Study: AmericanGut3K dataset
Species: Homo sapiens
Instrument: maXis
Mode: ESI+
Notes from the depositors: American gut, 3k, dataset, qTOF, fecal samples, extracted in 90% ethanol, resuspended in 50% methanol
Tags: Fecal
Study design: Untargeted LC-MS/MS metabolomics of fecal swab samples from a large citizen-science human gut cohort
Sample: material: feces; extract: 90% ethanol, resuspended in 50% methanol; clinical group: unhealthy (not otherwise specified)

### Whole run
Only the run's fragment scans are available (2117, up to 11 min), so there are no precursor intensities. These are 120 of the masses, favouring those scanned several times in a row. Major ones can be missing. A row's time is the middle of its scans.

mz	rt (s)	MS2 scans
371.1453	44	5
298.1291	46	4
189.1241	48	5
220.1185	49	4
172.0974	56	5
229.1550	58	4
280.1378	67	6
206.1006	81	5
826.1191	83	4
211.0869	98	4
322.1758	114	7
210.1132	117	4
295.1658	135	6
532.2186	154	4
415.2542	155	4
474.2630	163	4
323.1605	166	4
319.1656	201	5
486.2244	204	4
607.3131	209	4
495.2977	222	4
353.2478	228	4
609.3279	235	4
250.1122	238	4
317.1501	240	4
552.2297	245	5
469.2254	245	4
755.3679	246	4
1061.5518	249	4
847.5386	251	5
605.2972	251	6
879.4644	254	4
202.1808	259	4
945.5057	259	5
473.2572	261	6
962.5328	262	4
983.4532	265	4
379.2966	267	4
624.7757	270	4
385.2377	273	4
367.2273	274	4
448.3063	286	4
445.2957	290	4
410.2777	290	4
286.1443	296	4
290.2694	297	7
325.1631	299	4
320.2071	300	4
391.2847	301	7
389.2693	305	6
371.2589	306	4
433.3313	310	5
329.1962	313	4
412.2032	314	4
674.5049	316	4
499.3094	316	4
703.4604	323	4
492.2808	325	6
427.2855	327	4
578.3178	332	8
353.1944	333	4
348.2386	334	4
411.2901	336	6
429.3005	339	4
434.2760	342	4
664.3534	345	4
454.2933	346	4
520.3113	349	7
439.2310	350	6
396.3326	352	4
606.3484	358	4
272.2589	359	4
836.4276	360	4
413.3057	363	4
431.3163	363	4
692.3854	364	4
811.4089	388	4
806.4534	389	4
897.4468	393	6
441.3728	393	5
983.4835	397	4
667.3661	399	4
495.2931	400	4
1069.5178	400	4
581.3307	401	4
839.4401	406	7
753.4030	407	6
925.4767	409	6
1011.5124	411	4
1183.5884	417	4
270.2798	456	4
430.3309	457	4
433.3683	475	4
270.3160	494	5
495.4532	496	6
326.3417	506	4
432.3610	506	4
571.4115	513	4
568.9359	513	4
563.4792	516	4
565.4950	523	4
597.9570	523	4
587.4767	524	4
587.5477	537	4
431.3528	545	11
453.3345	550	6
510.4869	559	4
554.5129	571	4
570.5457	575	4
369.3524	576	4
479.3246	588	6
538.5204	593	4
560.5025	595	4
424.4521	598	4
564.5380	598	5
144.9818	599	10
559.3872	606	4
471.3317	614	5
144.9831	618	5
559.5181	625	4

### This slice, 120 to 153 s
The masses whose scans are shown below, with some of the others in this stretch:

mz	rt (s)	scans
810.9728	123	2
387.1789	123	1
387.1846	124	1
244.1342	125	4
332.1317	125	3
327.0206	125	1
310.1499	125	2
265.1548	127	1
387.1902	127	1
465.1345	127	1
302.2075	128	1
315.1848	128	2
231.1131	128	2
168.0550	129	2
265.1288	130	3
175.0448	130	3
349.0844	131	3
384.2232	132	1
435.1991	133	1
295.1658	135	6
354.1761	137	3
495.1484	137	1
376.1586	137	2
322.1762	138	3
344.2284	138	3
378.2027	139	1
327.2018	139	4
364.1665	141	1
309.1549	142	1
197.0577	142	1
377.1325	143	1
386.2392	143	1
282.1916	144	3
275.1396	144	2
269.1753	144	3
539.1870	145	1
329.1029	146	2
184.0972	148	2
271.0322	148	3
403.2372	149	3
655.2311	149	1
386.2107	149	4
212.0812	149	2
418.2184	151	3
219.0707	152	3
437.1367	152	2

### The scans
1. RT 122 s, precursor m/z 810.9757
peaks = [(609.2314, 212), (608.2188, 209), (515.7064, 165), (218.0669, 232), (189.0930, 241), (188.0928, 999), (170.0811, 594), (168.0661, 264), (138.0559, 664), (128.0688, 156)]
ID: Fragments with one fitting formula: 168.0661 C8H10NO3+. Formula: undetermined. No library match.

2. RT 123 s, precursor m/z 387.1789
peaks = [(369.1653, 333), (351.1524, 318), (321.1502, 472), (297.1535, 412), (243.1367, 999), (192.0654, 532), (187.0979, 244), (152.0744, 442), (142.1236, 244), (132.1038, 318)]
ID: Formula: undetermined. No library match.

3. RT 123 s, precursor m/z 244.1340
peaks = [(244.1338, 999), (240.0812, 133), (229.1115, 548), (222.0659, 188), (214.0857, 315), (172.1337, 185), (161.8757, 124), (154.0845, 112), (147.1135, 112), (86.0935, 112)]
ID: C15H18NO2+; most likely C15H17NO2 as [M+H]+. No structure assigned.

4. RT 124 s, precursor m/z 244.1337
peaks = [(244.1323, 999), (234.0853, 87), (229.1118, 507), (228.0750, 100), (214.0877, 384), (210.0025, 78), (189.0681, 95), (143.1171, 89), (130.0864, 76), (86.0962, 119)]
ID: Best ion formula, uncertain: C15H18NO2+.

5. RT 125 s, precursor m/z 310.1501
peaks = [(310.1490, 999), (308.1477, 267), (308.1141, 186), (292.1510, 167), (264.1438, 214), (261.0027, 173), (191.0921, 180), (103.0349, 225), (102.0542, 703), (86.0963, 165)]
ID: Mass differences fit CH2O2 to 264.1438. Fragments with one fitting formula: 102.0542 C4H8NO2+, 86.0963 C5H12N+. Formula: undetermined. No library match.

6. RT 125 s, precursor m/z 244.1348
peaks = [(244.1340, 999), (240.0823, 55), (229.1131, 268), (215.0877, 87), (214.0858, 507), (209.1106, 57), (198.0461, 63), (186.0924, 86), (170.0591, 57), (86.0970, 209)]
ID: Best ion formula, uncertain: C15H18NO2+. A better scan would help confirm this. Estimated probability 0.81.
Ranked candidates for C15H17NO2 [M+H]+: 4-methoxy-N-(4-methoxyphenyl)-N-methylaniline, COc1ccc(N(C)c2ccc(OC)cc2)cc1 0.14; other 0.86
Assigned peaks: 86.0970 = C5H12N+; 170.0591 = C11H8NO+; 214.0858 = C13H12NO2+; 244.1340 = C15H18NO2+ (precursor)

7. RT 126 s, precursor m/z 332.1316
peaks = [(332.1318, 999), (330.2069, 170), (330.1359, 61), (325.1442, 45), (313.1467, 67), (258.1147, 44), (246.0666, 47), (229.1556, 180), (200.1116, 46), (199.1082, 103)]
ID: Formula: undetermined. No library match.

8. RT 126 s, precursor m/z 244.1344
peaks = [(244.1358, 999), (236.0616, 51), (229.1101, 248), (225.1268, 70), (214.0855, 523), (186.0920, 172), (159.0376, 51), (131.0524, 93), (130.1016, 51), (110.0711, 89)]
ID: Formula candidates: C15H18NO2+ 0.25. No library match.

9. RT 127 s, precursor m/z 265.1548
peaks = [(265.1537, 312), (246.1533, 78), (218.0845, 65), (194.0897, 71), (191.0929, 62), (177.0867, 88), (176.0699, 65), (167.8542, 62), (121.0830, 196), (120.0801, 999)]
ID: C14H21N2O3+; most likely C14H20N2O3 as [M+H]+. No structure assigned. Estimated probability 0.95.
Assigned peaks: 120.0801 = C8H10N+; 176.0699 = C10H10NO2+; 265.1537 = C14H21N2O3+ (precursor)

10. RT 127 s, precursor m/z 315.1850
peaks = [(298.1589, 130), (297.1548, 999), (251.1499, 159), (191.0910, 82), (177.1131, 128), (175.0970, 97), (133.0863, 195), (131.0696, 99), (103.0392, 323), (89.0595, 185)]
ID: Reads as magnesium adduct ion (MgC15H31O3S+). Estimated probability 0.50.

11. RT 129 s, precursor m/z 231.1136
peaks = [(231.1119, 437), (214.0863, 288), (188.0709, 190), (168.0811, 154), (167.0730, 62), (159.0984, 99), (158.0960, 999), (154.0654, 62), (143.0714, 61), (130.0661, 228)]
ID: [M+H]+ of C13H14N2O2, probably Tetrahydroharman-3-carboxylic acid, CC1NC(C(=O)O)Cc2c1[nH]c1ccccc21. Estimated probability 0.80. Likely class: Harmala alkaloids.
Ranked candidates for C13H14N2O2 [M+H]+: Tetrahydroharman-3-carboxylic acid, CC1NC(C(=O)O)Cc2c1[nH]c1ccccc21 0.80; other 0.20
Assigned peaks: 154.0654 = C11H8N+; 158.0960 = C11H12N+; 168.0811 = C12H10N+; 188.0709 = C11H10NO2+; 214.0863 = C13H12NO2+; 231.1119 = C13H15N2O2+ (precursor)

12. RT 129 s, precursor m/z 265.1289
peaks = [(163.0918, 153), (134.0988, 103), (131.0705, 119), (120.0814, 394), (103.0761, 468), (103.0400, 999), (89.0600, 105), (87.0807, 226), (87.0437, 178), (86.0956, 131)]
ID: Mass differences fit C6H10O5 to 103.0761. Fragments with one fitting formula: 131.0705 C6H11O3+, 120.0814 C8H10N+, 103.0761 C5H11O2+, 89.0600 C4H9O2+, 87.0807 C5H11O+, 87.0437 C4H7O2+, 86.0956 C5H12N+. Formula: undetermined. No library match.

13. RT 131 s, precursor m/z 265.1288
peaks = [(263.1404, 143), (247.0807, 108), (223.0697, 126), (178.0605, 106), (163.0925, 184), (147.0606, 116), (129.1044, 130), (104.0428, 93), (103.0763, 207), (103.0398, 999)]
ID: Best ion formula, uncertain: C11H21O7+. May be an in-source fragment.

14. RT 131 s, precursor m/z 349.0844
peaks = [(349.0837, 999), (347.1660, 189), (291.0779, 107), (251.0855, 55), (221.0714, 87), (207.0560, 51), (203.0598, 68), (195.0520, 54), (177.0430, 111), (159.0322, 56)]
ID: Formula: undetermined. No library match.

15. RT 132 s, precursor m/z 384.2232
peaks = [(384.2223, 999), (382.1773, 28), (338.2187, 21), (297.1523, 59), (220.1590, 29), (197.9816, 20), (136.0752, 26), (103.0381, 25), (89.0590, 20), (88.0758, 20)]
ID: Mass differences fit CH2O2 to 338.2187. Fragments with one fitting formula: 103.0381 C4H7O3+, 89.0590 C4H9O2+, 88.0758 C4H10NO+. Formula: undetermined. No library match.

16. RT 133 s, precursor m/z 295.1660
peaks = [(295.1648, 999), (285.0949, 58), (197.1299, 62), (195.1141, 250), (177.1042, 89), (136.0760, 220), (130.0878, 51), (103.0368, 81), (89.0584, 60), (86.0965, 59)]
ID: Ion formula C15H23N2O4+; adduct and structure open. A better scan would help confirm this.

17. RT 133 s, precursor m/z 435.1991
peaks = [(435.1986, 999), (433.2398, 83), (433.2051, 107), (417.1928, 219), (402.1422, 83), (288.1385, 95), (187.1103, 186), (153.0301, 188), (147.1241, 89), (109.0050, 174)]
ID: Fragments with one fitting formula: 147.1241 C5H15N4O+. Formula: undetermined. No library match.

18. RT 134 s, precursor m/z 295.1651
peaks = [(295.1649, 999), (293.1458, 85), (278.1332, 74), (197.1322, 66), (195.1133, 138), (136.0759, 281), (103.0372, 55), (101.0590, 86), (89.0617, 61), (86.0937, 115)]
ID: C15H23N2O4+; most likely C15H22N2O4 as [M+H]+. No structure assigned.

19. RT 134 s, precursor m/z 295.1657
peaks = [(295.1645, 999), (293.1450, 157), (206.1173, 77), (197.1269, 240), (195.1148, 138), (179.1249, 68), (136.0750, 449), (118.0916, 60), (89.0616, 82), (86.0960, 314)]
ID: Ion formula C15H23N2O4+; adduct and structure open. A better scan would help confirm this.

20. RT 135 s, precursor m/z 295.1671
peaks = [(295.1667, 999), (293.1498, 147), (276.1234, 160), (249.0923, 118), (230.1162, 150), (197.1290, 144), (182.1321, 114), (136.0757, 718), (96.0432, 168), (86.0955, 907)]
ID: [M+H]+ of C15H22N2O4; probably H-Leu-Tyr-OH, CC(C)CC(N)C(=O)NC(Cc1ccc(O)cc1)C(=O)O or a near isomer. A better scan would help confirm this. Estimated probability 0.76.
Ranked candidates for C15H22N2O4 [M+H]+: H-Leu-Tyr-OH, CC(C)CC(N)C(=O)NC(Cc1ccc(O)cc1)C(=O)O 0.43; Ile-Tyr, CCC(C)C(N)C(=O)NC(Cc1ccc(O)cc1)C(=O)O 0.10; other 0.47
Assigned peaks: 86.0955 = C5H12N+; 96.0432 = C5H6NO+; 136.0757 = C8H10NO+; 197.1290 = C10H17N2O2+; 230.1162 = C14H16NO2+; 295.1667 = C15H23N2O4+ (precursor)

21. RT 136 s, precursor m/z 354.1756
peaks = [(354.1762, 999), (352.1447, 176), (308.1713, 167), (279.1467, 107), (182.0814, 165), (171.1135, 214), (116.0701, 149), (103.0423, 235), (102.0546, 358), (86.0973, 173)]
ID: Fragments with one fitting formula: 116.0701 C5H10NO2+, 102.0546 C4H8NO2+. Formula: undetermined. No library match.

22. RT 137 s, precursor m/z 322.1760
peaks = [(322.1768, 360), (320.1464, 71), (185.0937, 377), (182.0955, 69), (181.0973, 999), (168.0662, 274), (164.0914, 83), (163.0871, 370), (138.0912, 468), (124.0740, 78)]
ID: Best ion formula, uncertain: C16H24N3O4+. A better scan would help confirm this. Estimated probability 0.77.
Assigned peaks: 138.0912 = C8H12NO+; 163.0871 = C9H11N2O+; 168.0662 = C8H10NO3+; 181.0973 = C9H13N2O2+; 182.0955 = C13H12N+; 185.0937 = C11H11N3+•; 322.1768 = C16H24N3O4+ (precursor)

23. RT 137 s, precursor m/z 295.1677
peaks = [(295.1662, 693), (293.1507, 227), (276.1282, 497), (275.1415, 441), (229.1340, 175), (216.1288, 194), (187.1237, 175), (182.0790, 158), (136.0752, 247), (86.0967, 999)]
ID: Fragments with one fitting formula: 86.0967 C5H12N+. Formula: undetermined. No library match.

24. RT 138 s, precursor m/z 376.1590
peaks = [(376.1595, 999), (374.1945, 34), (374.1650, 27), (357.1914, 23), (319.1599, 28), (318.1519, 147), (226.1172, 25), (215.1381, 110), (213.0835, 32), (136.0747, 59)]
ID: Formula: undetermined. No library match.

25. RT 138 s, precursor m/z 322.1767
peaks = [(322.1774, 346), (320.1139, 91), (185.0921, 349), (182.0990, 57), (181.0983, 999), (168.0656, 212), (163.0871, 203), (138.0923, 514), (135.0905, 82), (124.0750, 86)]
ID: Best ion formula, uncertain: C16H24N3O4+. A better scan would help confirm this.

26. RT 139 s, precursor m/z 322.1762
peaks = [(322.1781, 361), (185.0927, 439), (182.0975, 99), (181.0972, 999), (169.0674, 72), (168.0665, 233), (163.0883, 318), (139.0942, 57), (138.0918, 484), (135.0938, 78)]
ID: Best ion formula, uncertain: C16H24N3O4+. A better scan would help confirm this. Estimated probability 0.77.
Assigned peaks: 138.0918 = C8H12NO+; 181.0972 = C9H13N2O2+; 185.0927 = C8H13N2O3+; 322.1781 = C16H24N3O4+ (precursor)

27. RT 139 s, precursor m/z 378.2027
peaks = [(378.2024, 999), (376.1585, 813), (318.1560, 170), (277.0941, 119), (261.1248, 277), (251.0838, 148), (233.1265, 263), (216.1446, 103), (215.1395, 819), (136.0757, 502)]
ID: Fragments with one fitting formula: 136.0757 C8H10NO+. Formula: undetermined. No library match.

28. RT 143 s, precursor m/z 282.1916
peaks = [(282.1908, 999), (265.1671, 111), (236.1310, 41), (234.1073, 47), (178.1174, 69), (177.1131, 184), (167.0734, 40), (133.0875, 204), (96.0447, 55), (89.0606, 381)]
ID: Ion formula C12H28NO6+; adduct and structure open. A better scan would help confirm this.

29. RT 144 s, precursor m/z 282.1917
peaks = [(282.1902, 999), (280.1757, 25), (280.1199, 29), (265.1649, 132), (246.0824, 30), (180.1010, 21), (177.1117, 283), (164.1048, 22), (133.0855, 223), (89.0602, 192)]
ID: Best ion formula, uncertain: C12H28NO6+. Estimated probability 0.84.
Assigned peaks: 89.0602 = C4H9O2+; 177.1117 = C8H17O4+; 180.1010 = C10H14NO2+; 265.1649 = C12H25O6+; 282.1902 = C12H28NO6+ (precursor)

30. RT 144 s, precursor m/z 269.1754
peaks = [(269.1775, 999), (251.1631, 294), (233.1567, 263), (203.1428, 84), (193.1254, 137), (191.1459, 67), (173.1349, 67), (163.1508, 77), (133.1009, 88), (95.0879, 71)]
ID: Formula: undetermined. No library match.

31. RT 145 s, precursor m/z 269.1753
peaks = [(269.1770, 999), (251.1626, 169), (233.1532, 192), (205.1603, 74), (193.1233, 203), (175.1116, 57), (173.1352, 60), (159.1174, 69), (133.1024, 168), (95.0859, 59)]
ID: Mass differences fit 2 H2O to 233.1532. Fragments with one fitting formula: 95.0859 C7H11+. Formula: undetermined. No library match.

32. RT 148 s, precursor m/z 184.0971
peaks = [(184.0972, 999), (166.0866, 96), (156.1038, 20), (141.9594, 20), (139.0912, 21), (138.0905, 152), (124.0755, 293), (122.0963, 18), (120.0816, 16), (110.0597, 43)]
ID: C9H14NO3+; most likely C9H13NO3 as [M+H]+. No structure assigned. Estimated probability 0.90.
Assigned peaks: 110.0597 = C6H8NO+; 120.0816 = C8H10N+; 122.0963 = C8H12N+; 124.0755 = C7H10NO+; 138.0905 = C8H12NO+; 166.0866 = C9H12NO2+; 184.0972 = C9H14NO3+ (precursor)

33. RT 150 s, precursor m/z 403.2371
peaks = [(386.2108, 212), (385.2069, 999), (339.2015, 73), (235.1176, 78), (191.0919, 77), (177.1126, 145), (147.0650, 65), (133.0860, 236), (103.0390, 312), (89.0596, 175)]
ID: Reads as magnesium adduct ion (MgC14H36N4O6Na+). Estimated probability 0.73.

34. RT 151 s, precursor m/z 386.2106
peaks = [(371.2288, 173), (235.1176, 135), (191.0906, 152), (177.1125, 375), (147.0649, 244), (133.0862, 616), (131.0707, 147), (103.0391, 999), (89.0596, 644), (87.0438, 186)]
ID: Reads as magnesium adduct ion (MgC13H34N2O9+). Estimated probability 0.74.

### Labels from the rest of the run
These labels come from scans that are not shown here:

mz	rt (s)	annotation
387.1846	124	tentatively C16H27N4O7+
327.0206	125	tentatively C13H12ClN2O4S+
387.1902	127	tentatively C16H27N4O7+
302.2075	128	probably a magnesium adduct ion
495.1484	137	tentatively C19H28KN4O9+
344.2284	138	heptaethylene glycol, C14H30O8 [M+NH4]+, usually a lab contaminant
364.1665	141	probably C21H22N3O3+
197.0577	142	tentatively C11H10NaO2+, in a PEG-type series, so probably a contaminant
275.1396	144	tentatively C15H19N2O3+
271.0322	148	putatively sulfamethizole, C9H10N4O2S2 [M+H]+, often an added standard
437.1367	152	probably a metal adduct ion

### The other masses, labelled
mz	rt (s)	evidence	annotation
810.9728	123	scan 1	unassigned
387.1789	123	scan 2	unassigned
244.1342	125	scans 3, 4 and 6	probably C15H17NO2 [M+H]+
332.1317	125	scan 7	unassigned
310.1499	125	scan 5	unassigned
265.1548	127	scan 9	probably C14H20N2O3 [M+H]+
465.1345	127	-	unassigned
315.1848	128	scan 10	probably a magnesium adduct ion
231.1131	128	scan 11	likely Tetrahydroharman-3-carboxylic acid, C13H14N2O2 [M+H]+
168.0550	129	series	likely an ethoxylated polymer, one of a series with steps of C2H4O
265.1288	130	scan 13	tentatively C11H21O7+
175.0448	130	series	likely an ethoxylated polymer, one of a series with steps of C2H4O
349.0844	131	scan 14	unassigned
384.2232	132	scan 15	unassigned
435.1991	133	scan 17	unassigned
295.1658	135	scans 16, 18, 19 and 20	likely H-Leu-Tyr-OH or an isomer, C15H22N2O4 [M+H]+
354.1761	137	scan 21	unassigned
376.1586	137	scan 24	unassigned
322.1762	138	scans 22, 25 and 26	tentatively C16H24N3O4+
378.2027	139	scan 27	unassigned
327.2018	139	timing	probably [M+H]+ of the molecule that gives 344.2284 (heptaethylene glycol), usually a lab contaminant
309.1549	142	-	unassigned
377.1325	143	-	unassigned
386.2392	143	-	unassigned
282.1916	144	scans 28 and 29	probably C12H28NO6+
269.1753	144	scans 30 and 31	unassigned
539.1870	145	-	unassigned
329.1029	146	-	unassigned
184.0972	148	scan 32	probably C9H13NO3 [M+H]+
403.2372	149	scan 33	probably a magnesium adduct ion
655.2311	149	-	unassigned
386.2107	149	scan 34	probably a magnesium adduct ion
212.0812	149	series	likely an ethoxylated polymer, one of a series with steps of C2H4O
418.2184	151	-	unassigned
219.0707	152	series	likely an ethoxylated polymer, one of a series with steps of C2H4O

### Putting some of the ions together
- At 138 s, 2 masses probably come from one molecule, heptaethylene glycol (C14H30O8), usually a lab contaminant: 344.2284 [M+NH4]+ and 327.2018 [M+H]+.